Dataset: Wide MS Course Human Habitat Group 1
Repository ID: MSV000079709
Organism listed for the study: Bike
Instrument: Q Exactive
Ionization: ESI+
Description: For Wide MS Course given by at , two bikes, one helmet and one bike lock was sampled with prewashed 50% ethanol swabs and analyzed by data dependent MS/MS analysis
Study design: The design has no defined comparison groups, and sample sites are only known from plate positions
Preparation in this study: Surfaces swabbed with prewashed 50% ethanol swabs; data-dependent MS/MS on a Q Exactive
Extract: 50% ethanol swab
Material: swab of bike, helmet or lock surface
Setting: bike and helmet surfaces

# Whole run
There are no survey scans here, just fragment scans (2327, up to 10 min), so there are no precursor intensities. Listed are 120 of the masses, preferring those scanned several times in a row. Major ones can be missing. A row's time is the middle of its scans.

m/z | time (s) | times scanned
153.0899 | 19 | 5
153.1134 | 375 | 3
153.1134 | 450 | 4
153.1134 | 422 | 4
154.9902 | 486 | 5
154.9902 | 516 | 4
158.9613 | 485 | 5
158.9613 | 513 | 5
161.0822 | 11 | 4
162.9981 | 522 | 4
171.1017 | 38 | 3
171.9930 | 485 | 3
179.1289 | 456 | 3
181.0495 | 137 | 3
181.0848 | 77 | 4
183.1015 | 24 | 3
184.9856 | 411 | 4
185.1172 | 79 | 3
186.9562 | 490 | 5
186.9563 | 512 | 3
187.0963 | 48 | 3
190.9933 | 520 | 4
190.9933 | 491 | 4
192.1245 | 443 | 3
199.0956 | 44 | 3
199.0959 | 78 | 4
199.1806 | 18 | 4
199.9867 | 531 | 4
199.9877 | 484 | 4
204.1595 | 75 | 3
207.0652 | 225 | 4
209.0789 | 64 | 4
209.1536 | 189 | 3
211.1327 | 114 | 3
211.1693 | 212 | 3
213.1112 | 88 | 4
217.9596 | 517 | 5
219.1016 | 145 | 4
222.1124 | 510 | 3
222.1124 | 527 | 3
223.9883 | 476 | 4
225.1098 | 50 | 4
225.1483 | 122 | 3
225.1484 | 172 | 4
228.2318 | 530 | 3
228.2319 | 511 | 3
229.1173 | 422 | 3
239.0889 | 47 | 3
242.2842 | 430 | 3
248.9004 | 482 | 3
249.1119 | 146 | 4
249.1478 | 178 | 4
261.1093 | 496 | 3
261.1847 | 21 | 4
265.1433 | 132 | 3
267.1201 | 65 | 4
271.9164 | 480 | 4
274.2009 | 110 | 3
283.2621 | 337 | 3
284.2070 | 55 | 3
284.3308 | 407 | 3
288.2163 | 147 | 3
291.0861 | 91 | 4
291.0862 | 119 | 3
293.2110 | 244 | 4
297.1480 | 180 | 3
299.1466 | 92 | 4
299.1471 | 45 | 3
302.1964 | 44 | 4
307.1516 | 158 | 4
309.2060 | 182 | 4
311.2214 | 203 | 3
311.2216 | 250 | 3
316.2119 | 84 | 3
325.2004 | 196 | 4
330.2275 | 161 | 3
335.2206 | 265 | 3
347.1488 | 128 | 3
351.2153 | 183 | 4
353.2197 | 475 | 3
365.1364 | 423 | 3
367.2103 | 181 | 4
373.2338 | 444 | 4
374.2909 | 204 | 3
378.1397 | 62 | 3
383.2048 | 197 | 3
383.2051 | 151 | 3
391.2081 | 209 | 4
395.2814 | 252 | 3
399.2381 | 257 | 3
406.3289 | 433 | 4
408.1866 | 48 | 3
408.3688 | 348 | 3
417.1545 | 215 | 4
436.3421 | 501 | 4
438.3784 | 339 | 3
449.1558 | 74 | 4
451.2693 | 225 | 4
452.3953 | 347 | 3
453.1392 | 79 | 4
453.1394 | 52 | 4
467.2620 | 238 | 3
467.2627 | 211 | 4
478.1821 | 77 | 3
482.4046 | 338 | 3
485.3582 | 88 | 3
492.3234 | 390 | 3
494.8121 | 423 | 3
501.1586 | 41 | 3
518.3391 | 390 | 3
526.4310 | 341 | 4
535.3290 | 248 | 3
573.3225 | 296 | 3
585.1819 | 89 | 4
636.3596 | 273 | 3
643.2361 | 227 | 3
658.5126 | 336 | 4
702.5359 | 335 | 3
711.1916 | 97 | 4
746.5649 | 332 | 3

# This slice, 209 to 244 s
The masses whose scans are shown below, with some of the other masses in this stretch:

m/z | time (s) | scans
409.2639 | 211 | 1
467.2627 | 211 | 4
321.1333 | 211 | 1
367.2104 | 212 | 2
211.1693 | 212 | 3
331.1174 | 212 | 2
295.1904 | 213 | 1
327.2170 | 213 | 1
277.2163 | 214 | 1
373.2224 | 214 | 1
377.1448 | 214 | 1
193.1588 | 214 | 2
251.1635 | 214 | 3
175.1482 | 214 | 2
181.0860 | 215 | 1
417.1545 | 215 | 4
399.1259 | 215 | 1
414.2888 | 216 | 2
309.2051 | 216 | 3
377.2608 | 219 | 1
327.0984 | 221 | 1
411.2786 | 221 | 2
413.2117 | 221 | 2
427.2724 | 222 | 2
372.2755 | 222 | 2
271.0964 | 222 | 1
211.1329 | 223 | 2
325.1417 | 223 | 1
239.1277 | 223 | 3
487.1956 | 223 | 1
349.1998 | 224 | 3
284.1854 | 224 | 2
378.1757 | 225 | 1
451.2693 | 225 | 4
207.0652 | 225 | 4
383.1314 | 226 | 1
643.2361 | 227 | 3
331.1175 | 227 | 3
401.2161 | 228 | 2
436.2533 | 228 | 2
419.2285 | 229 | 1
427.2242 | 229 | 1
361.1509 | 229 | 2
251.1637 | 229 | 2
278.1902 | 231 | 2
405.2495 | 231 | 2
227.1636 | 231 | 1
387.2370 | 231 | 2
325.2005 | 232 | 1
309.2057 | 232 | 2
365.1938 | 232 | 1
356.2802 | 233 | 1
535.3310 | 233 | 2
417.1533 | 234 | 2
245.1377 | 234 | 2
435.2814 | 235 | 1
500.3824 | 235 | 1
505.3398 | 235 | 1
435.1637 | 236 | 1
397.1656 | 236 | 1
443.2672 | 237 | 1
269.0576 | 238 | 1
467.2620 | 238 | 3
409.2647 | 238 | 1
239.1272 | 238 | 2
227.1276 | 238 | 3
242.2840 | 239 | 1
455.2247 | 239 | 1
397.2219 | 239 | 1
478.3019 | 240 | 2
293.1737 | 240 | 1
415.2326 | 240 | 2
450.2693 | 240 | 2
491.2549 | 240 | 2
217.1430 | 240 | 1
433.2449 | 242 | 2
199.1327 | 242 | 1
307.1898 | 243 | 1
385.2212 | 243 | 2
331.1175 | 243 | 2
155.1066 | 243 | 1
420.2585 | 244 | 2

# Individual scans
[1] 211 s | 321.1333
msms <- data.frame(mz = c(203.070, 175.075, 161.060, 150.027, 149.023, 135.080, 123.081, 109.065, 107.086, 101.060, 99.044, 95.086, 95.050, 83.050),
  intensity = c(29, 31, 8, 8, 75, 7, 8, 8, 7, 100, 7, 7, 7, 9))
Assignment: Likely formula C17H20O6 ([M+H]+, ion C17H21O6+). Estimated probability 0.81.
Assigned peaks:
  m/z 83.050 C5H7O+
  m/z 95.050 C6H7O+
  m/z 95.086 C7H11+
  m/z 99.044 C5H7O2+
  m/z 101.060 C5H9O2+
  m/z 107.086 C8H11+
  m/z 109.065 C7H9O+
  m/z 149.023 C8H5O3+
  m/z 161.060 C10H9O2+
  m/z 175.075 C11H11O2+
  m/z 203.070 C12H11O3+

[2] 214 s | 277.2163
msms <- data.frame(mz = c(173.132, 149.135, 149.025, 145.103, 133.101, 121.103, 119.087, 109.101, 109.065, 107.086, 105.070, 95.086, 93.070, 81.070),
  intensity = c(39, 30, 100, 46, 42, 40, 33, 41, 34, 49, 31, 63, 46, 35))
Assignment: The ion is C18H29O2+. Estimated probability 1.00.
Assigned peaks:
  m/z 81.070 C6H9+
  m/z 93.070 C7H9+
  m/z 95.086 C7H11+
  m/z 105.070 C8H9+
  m/z 107.086 C8H11+
  m/z 109.065 C7H9O+
  m/z 109.101 C8H13+
  m/z 133.101 C10H13+
  m/z 173.132 C13H17+

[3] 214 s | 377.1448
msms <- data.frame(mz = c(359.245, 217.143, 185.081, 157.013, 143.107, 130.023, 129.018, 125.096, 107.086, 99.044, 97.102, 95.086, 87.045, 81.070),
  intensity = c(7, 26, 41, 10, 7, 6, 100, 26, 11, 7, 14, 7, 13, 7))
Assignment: Ranked ion formulas (unconfirmed): C16H25O10+, score 0.76; C17H21N4O6+, score 0.24. Top candidate: [M+H]+ of C16H24O10. Assuming C16H25O10+: fragments: 217.143 C11H21O4+, 185.081 C9H13O4+, 157.013 C6H5O5+, 143.107 C8H15O2+, 129.018 C5H5O4+, 107.086 C8H11+, 99.044 C5H7O2+, 97.102 C7H13+, 95.086 C7H11+, 87.045 C4H7O2+, 81.070 C6H9+.

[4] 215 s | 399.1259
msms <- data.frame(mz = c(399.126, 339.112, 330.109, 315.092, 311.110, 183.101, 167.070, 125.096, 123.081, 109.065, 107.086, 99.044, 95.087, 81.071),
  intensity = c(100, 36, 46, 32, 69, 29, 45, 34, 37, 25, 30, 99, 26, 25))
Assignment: Small ions: 109.065 C7H9O+, 107.086 C8H11+, 99.044 C5H7O2+.

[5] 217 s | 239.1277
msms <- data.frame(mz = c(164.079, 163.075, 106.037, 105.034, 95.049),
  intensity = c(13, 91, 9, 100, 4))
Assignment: Likely formula C13H18O4 ([M+H]+, ion C13H19O4+). Estimated probability 0.96. Likely class: Benzene and substituted derivatives.
Assigned peaks:
  m/z 105.034 C7H5O+
  m/z 163.075 C10H11O2+ (C3H8O2 lost)

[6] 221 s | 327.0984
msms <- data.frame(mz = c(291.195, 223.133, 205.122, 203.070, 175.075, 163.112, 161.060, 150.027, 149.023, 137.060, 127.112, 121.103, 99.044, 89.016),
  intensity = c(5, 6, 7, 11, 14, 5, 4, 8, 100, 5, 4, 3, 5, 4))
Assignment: Ranked ion formulas (unconfirmed): C15H20O6P+, score 0.12. Small ions: 99.044 C5H7O2+.

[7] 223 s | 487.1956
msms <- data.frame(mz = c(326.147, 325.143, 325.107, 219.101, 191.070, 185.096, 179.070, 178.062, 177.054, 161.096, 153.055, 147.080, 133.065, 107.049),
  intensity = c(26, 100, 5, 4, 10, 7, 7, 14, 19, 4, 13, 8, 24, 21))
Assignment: Precursor ion composition C26H31O9+; no structure assigned.
Assigned peaks:
  m/z 107.049 C7H7O+
  m/z 133.065 C9H9O+
  m/z 147.080 C10H11O+
  m/z 153.055 C8H9O3+
  m/z 161.096 C11H13O+
  m/z 177.054 C10H9O3+
  m/z 178.062 C10H10O3+•
  m/z 179.070 C10H11O3+
  m/z 185.096 C13H13O+
  m/z 191.070 C11H11O3+
  m/z 325.107 C19H17O5+
  m/z 325.143 C20H21O4+

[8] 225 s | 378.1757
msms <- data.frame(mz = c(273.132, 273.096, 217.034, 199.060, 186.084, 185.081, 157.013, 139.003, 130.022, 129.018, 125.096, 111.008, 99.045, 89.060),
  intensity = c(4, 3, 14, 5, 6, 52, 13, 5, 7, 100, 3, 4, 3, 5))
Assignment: Likely formula C16H24O9 ([M+NH4]+, ion C16H28NO9+). Estimated probability 0.96. Likely class: Carboxylic acids and derivatives.
Assigned peaks:
  m/z 89.060 C4H9O2+
  m/z 129.018 C5H5O4+
  m/z 157.013 C6H5O5+
  m/z 185.081 C9H13O4+
  m/z 199.060 C9H11O5+
  m/z 217.034 C8H9O7+

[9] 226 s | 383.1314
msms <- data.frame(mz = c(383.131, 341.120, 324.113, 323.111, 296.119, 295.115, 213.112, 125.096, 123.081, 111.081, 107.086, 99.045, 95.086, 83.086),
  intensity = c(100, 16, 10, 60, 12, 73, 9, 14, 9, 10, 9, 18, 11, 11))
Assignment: Elutes with scan 8, and together they fit one molecule, C16H24O9, as [M+NH4]+ there and [M+Na]+ here. So this ion is probably C16H24NaO9+.
Assigned peaks:
  m/z 83.086 C6H11+
  m/z 95.086 C7H11+
  m/z 99.045 C5H7O2+
  m/z 107.086 C8H11+
  m/z 111.081 C7H11O+
  m/z 213.112 C11H17O4+
  m/z 295.115 C13H20NaO6+ (C3H4O3 lost)
  m/z 323.111 C14H20NaO7+ (C2H4O2 lost)
  m/z 341.120 C14H22NaO8+ (C2H2O lost)
  m/z 383.131 precursor

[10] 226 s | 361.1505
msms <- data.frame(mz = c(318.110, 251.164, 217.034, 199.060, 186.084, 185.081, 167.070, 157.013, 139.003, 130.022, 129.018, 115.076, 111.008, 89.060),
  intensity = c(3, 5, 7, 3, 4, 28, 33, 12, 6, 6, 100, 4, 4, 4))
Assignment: Best ion formula, uncertain: C16H25O9+. Another ion of the same compound would help confirm this. Estimated probability 0.51.
Assigned peaks:
  m/z 111.008 C5H3O3+
  m/z 129.018 C5H5O4+
  m/z 157.013 C6H5O5+
  m/z 167.070 C9H11O3+
  m/z 185.081 C9H13O4+
  m/z 217.034 C8H9O7+

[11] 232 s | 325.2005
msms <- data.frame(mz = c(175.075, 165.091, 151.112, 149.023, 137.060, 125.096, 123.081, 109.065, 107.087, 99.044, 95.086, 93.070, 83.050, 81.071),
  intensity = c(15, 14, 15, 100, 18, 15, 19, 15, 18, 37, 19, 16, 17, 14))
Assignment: The ion is C18H29O5+. Estimated probability 1.00.
Assigned peaks:
  m/z 83.050 C5H7O+
  m/z 93.070 C7H9+
  m/z 95.086 C7H11+
  m/z 99.044 C5H7O2+
  m/z 109.065 C7H9O+
  m/z 137.060 C8H9O2+
  m/z 149.023 C8H5O3+
  m/z 151.112 C10H15O+
  m/z 165.091 C10H13O2+
  m/z 175.075 C11H11O2+

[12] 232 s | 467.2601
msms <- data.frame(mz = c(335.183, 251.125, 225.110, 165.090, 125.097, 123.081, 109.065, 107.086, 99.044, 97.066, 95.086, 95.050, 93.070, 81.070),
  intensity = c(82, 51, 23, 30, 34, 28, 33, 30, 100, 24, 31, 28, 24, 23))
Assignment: Small ions: 109.065 C7H9O+, 107.086 C8H11+, 99.044 C5H7O2+, 95.086 C7H11+, 95.050 C6H7O+, 93.070 C7H9+, 81.070 C6H9+.

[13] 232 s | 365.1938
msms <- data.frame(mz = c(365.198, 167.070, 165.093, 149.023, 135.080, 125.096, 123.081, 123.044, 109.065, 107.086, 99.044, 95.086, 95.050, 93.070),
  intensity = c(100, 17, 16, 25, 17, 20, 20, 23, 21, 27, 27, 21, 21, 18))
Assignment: Best ion formula, uncertain: C20H29O6+. Estimated probability 0.74.
Assigned peaks:
  m/z 93.070 C7H9+
  m/z 95.050 C6H7O+
  m/z 95.086 C7H11+
  m/z 99.044 C5H7O2+
  m/z 107.086 C8H11+
  m/z 109.065 C7H9O+
  m/z 123.044 C7H7O2+
  m/z 149.023 C8H5O3+
  m/z 167.070 C9H11O3+
  m/z 365.198 precursor

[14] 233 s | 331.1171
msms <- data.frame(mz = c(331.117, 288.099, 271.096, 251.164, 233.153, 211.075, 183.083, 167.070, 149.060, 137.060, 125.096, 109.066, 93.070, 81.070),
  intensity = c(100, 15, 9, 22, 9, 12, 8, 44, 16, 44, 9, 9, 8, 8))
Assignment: Likely formula C18H18O6 ([M+H]+, ion C18H19O6+). Estimated probability 0.80.
Assigned peaks:
  m/z 81.070 C6H9+
  m/z 93.070 C7H9+
  m/z 137.060 C8H9O2+
  m/z 149.060 C9H9O2+
  m/z 167.070 C9H11O3+
  m/z 211.075 C14H11O2+
  m/z 271.096 C16H15O4+ (C2H4O2 lost)
  m/z 288.099 C16H16O5+•
  m/z 331.117 precursor

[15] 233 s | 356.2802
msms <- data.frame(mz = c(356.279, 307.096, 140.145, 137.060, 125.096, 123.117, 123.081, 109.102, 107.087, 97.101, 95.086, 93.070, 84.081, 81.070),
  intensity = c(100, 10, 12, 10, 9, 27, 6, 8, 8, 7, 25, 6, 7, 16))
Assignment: Likely formula C20H37NO4 ([M+H]+, ion C20H38NO4+). This scan alone may not settle the call. Estimated probability 0.80.
Possible structures for C20H37NO4 [M+H]+ (probability):
  COC(=O)CCCCCCCCC(=O)OC1CC(C)(C)NC(C)(C)C1 (in silico): 0.14
  something else: 0.86
Assigned peaks:
  m/z 81.070 C6H9+
  m/z 84.081 C5H10N+
  m/z 93.070 C7H9+
  m/z 95.086 C7H11+
  m/z 97.101 C7H13+
  m/z 109.102 C8H13+
  m/z 123.117 C9H15+
  m/z 137.060 C8H9O2+
  m/z 356.279 precursor

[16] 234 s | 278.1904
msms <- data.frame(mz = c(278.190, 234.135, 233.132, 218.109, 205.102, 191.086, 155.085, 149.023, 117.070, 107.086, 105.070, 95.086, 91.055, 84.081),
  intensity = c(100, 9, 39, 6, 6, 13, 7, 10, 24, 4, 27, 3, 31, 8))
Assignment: The ion is C20H24N+. Estimated probability 1.00. Likely class: Dibenzocycloheptenes.
Assigned peaks:
  m/z 84.081 C5H10N+
  m/z 91.055 C7H7+
  m/z 95.086 C7H11+
  m/z 105.070 C8H9+
  m/z 107.086 C8H11+
  m/z 117.070 C9H9+
  m/z 155.085 C12H11+
  m/z 191.086 C15H11+ (C5H13N lost)
  m/z 205.102 C16H13+ (C4H11N lost)
  m/z 218.109 C17H14+•
  m/z 233.132 C18H17+ (C2H7N lost)
  m/z 278.190 precursor

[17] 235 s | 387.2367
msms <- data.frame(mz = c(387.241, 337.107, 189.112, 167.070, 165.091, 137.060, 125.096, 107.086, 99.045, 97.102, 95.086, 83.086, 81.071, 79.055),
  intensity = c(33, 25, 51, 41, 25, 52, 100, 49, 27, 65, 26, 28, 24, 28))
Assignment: Likely formula C20H34O7 ([M+H]+, ion C20H35O7+). Estimated probability 0.86.
Possible structures for C20H34O7 [M+H]+ (probability):
  CCOC(=O)CCCCCCCC(=O)OC(=O)CCCCCCCC(=O)O (in silico): 0.14
  something else: 0.86
Assigned peaks:
  m/z 79.055 C6H7+
  m/z 83.086 C6H11+
  m/z 95.086 C7H11+
  m/z 97.102 C7H13+
  m/z 99.045 C5H7O2+
  m/z 107.086 C8H11+
  m/z 137.060 C8H9O2+
  m/z 165.091 C10H13O2+
  m/z 167.070 C9H11O3+
  m/z 189.112 C9H17O4+
  m/z 387.241 precursor

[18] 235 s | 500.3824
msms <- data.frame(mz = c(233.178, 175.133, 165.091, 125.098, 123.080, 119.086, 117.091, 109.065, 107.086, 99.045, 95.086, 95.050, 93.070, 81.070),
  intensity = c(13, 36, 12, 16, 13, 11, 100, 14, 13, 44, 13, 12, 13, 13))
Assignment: Tentatively PPG (8), CC(O)COC(C)COC(C)COC(C)COC(C)COC(C)COC(C)COC(C)CO or a related isomer (C24H50O9, [M+NH4]+). Estimated probability 0.57.
Possible structures for C24H50O9 [M+NH4]+ (probability):
  PPG (8), CC(O)COC(C)COC(C)COC(C)COC(C)COC(C)COC(C)COC(C)CO: 0.22
  CC(O)COC(C)COC(C)COC(C)COCC(C)OCC(C)OCC(C)OCC(C)O: 0.04
  OCCCOCCCOCCCOCCCOCCCOCCCOCCCOCCCO: 0.03
  something else: 0.71
Assigned peaks:
  m/z 81.070 C6H9+
  m/z 93.070 C7H9+
  m/z 95.050 C6H7O+
  m/z 95.086 C7H11+
  m/z 99.045 C5H7O2+
  m/z 107.086 C8H11+
  m/z 109.065 C7H9O+
  m/z 117.091 C6H13O2+
  m/z 119.086 C9H11+
  m/z 165.091 C10H13O2+
  m/z 175.133 C9H19O3+
  m/z 233.178 C15H23NO+•

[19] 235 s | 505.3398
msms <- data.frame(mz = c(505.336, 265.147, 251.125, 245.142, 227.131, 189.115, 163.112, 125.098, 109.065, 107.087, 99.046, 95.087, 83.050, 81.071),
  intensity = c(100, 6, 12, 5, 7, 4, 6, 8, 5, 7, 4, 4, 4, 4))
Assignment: Small ions: 163.112 C11H15O+, 109.065 C7H9O+, 83.050 C5H7O+.

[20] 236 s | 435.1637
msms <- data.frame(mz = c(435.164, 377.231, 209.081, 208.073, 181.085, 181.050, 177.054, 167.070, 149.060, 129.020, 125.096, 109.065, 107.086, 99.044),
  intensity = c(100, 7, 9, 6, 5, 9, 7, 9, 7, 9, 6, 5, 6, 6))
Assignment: Best ion formula, uncertain: C22H27O9+. Another ion of the same compound would help confirm this. Estimated probability 0.68.
Assigned peaks:
  m/z 99.044 C5H7O2+
  m/z 107.086 C8H11+
  m/z 109.065 C7H9O+
  m/z 149.060 C9H9O2+
  m/z 167.070 C9H11O3+
  m/z 177.054 C10H9O3+
  m/z 181.050 C9H9O4+
  m/z 181.085 C10H13O3+
  m/z 208.073 C11H12O4+•
  m/z 209.081 C11H13O4+
  m/z 435.164 precursor

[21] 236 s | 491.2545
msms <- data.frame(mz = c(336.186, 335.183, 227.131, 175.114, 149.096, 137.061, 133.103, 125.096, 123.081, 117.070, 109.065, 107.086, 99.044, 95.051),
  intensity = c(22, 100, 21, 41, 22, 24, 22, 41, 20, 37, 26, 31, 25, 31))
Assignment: Small ions: 149.096 C10H13O+, 117.070 C9H9+, 109.065 C7H9O+, 107.086 C8H11+, 99.044 C5H7O2+.

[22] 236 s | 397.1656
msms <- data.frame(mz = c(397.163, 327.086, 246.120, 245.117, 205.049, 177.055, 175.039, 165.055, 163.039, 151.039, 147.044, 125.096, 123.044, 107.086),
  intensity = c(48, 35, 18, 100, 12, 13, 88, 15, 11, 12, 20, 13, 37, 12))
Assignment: Best ion formula, uncertain: C23H25O6+. Estimated probability 0.68.
Assigned peaks:
  m/z 107.086 C8H11+
  m/z 123.044 C7H7O2+
  m/z 147.044 C9H7O2+
  m/z 151.039 C8H7O3+
  m/z 163.039 C9H7O3+
  m/z 165.055 C9H9O3+
  m/z 175.039 C10H7O3+
  m/z 177.055 C10H9O3+
  m/z 205.049 C11H9O4+
  m/z 245.117 C15H17O3+
  m/z 327.086 C18H15O6+ (C5H10 lost)
  m/z 397.163 precursor

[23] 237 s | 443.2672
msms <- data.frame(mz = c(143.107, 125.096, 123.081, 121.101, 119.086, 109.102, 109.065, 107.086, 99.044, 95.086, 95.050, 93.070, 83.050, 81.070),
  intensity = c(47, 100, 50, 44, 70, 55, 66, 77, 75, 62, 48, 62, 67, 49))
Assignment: Small ions: 143.107 C8H15O2+, 119.086 C9H11+, 109.102 C8H13+, 109.065 C7H9O+, 107.086 C8H11+, 99.044 C5H7O2+, 95.086 C7H11+, 95.050 C6H7O+, 93.070 C7H9+, 83.050 C5H7O+, 81.070 C6H9+.

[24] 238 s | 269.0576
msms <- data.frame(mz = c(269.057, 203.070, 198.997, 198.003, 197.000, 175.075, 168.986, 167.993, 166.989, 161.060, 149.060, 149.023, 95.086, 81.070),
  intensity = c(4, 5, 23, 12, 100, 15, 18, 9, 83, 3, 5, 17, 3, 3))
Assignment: Ranked ion formulas (unconfirmed): C12H14O5P+, score 0.25; C13H14ClO4+, score 0.13.

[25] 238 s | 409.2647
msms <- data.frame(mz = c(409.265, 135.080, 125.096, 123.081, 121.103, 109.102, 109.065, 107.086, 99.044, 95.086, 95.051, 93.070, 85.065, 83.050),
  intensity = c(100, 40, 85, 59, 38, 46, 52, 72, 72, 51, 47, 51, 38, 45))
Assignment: Small ions: 109.102 C8H13+, 109.065 C7H9O+, 107.086 C8H11+, 99.044 C5H7O2+, 95.086 C7H11+, 93.070 C7H9+, 85.065 C5H9O+, 83.050 C5H7O+.

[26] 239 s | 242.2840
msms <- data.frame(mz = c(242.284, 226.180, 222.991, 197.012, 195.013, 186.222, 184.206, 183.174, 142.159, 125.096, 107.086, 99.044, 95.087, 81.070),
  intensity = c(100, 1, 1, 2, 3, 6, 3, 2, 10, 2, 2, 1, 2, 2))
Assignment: [M]+ of C16H36N; best candidate, uncertain: Tetrabutylammonium, CCCC[N+](CCCC)(CCCC)CCCC.

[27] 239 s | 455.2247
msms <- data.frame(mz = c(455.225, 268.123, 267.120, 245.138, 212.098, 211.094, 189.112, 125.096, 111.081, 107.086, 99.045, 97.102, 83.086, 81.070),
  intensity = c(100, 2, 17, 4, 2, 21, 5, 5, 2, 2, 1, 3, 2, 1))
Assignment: Best ion formula, uncertain: C21H36NaO9+.
Assigned peaks:
  m/z 81.070 C6H9+
  m/z 83.086 C6H11+
  m/z 97.102 C7H13+
  m/z 99.045 C5H7O2+
  m/z 107.086 C8H11+
  m/z 111.081 C7H11O+
  m/z 189.112 C9H17O4+
  m/z 211.094 C9H16NaO4+
  m/z 245.138 C12H21O5+
  m/z 267.120 C12H20NaO5+
  m/z 455.225 precursor

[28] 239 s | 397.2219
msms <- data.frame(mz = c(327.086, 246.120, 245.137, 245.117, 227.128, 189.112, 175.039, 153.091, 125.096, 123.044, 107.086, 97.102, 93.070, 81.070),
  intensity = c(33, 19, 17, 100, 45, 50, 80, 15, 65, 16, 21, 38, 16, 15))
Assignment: Best ion formula, uncertain: C21H33O7+. Another ion of the same compound would help confirm this. Estimated probability 0.89.
Assigned peaks:
  m/z 81.070 C6H9+
  m/z 93.070 C7H9+
  m/z 97.102 C7H13+
  m/z 107.086 C8H11+
  m/z 123.044 C7H7O2+
  m/z 153.091 C9H13O2+
  m/z 175.039 C10H7O3+
  m/z 189.112 C9H17O4+
  m/z 227.128 C12H19O4+

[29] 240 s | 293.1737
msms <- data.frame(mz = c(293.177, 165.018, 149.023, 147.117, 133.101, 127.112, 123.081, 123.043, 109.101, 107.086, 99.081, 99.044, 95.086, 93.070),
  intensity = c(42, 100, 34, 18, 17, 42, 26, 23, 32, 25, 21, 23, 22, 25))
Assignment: Best ion formula, uncertain: C17H25O4+. Another ion of the same compound would help confirm this. Estimated probability 0.86.
Assigned peaks:
  m/z 93.070 C7H9+
  m/z 95.086 C7H11+
  m/z 99.044 C5H7O2+
  m/z 99.081 C6H11O+
  m/z 107.086 C8H11+
  m/z 109.101 C8H13+
  m/z 123.043 C7H7O2+
  m/z 127.112 C8H15O+
  m/z 133.101 C10H13+
  m/z 147.117 C11H15+
  m/z 149.023 C8H5O3+
  m/z 165.018 C8H5O4+
  m/z 293.177 precursor

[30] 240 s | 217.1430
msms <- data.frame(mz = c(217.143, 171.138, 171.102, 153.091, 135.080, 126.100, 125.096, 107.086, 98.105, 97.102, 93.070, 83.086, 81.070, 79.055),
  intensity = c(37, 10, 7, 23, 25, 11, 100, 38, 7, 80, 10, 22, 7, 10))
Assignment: [M+H]+ of C11H20O4; best candidate, uncertain: azelaic acid monoethyl ester, CCOC(=O)CCCCCCCC(=O)O. Estimated probability 0.55.
Possible structures for C11H20O4 [M+H]+ (probability):
  azelaic acid monoethyl ester, CCOC(=O)CCCCCCCC(=O)O: 0.55
  Undecanedioic acid, O=C(O)CCCCCCCCCC(=O)O: 0.03
  something else: 0.42
Assigned peaks:
  m/z 79.055 C6H7+
  m/z 81.070 C6H9+
  m/z 83.086 C6H11+
  m/z 93.070 C7H9+
  m/z 97.102 C7H13+
  m/z 107.086 C8H11+
  m/z 153.091 C9H13O2+
  m/z 171.102 C9H15O3+ (C2H6O lost)
  m/z 171.138 C10H19O2+ (CH2O2 lost)
  m/z 217.143 precursor

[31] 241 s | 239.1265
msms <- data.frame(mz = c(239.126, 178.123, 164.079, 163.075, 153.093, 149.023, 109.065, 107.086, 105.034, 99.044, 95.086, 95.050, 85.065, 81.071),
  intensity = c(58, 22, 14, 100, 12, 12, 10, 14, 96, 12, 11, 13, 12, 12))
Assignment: Ranked ion formulas (unconfirmed): C13H19O4+, score 0.53. Top candidate: [M+H]+ of C13H18O4. Assuming C13H19O4+: peaks explained: 163.075 C10H11O2+, 109.065 C7H9O+, 107.086 C8H11+, 105.034 C7H5O+, 99.044 C5H7O2+, 95.086 C7H11+, 95.050 C6H7O+, 85.065 C5H9O+, 81.071 C6H9+.

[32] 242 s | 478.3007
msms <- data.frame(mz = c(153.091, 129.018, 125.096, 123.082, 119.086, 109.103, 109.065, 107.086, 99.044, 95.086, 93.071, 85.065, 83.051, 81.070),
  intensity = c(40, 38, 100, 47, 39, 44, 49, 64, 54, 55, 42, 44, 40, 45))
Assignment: Best ion formula, uncertain: C23H44NO9+. Estimated probability 0.58.
Assigned peaks:
  m/z 81.070 C6H9+
  m/z 85.065 C5H9O+
  m/z 95.086 C7H11+
  m/z 99.044 C5H7O2+
  m/z 107.086 C8H11+
  m/z 109.065 C7H9O+
  m/z 119.086 C9H11+
  m/z 129.018 C5H5O4+
  m/z 153.091 C9H13O2+

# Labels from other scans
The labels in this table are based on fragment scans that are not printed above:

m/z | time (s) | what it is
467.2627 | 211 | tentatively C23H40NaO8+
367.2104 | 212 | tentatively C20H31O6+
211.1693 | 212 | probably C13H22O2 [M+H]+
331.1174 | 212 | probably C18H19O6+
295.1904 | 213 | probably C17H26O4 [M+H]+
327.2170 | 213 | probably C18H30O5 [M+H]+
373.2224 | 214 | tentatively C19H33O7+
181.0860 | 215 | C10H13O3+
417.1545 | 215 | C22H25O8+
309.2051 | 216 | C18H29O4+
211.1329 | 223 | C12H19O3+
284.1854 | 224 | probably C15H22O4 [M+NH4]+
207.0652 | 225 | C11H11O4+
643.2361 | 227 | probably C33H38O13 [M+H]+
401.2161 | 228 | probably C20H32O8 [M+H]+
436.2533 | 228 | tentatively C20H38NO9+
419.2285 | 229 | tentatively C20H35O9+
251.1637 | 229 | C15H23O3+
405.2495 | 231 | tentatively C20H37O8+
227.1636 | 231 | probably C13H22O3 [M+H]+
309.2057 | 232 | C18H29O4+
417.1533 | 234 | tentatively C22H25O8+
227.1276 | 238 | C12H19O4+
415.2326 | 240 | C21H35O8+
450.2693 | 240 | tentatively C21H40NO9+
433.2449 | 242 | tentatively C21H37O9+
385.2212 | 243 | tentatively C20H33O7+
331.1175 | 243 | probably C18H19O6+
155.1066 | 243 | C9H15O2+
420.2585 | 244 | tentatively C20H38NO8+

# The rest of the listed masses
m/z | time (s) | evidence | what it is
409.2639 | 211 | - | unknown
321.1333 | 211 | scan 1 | probably C17H20O6 [M+H]+
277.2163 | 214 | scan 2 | C18H29O2+
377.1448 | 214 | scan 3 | unknown
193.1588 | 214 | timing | probably [M+H-H2O]+ of the molecule that gives 211.1693 (C13H22O2)
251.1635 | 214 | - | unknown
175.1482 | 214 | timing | probably [M+H-2H2O]+ of the molecule that gives 211.1693 (C13H22O2)
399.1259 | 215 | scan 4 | unknown
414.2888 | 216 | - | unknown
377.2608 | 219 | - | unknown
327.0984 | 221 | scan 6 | unknown
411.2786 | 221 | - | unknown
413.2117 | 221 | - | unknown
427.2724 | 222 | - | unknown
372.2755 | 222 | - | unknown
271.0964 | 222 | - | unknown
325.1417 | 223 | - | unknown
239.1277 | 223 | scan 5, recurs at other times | probably C13H18O4 [M+H]+ (perhaps background, or a peak's tail)
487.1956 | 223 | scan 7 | C26H31O9+
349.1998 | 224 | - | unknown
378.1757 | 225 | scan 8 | probably C16H24O9 [M+NH4]+
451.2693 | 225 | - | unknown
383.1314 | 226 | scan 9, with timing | probably [M+Na]+ of the molecule that gives 378.1757 (C16H24O9)
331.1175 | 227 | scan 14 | probably C18H18O6 [M+H]+
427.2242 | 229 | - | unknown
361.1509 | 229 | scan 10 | tentatively C16H25O9+
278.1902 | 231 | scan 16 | C20H24N+
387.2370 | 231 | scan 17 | probably C20H34O7 [M+H]+
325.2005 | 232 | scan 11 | C18H29O5+
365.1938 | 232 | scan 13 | tentatively C20H29O6+
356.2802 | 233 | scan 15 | probably C20H37NO4 [M+H]+
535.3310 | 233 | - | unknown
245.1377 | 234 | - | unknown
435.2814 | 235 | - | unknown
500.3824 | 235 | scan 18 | tentatively PPG (8) or an isomer, C24H50O9 [M+NH4]+, usually a lab contaminant
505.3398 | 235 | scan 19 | unknown
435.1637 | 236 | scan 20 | tentatively C22H27O9+
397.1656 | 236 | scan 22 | tentatively C23H25O6+
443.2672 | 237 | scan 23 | unknown
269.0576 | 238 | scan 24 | unknown
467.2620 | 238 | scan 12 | unknown
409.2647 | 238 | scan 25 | unknown
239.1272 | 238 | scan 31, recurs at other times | unknown (perhaps background, or a peak's tail)
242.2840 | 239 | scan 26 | tentatively Tetrabutylammonium, C16H36N [M]+, usually a lab contaminant
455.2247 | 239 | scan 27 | tentatively C21H36NaO9+
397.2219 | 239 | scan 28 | tentatively C21H33O7+
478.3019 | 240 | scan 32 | tentatively C23H44NO9+
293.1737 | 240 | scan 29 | tentatively C17H25O4+
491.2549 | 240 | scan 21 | unknown
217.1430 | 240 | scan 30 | tentatively azelaic acid monoethyl ester, C11H20O4 [M+H]+
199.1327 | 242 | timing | probably [M+H-H2O]+ of the molecule that gives 217.1430 (tentatively azelaic acid monoethyl ester)
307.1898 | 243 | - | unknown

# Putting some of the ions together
- At 212 s, 3 masses probably come from one molecule, C13H22O2: 211.1693 [M+H]+, 193.1588 [M+H-H2O]+ and 175.1482 [M+H-2H2O]+.
- At 225 s, 2 masses probably come from one molecule, C16H24O9: 378.1757 [M+NH4]+ and 383.1314 [M+Na]+.
- At 240 s, 2 masses probably come from one molecule, tentatively azelaic acid monoethyl ester (C11H20O4): 217.1430 [M+H]+ and 199.1327 [M+H-H2O]+.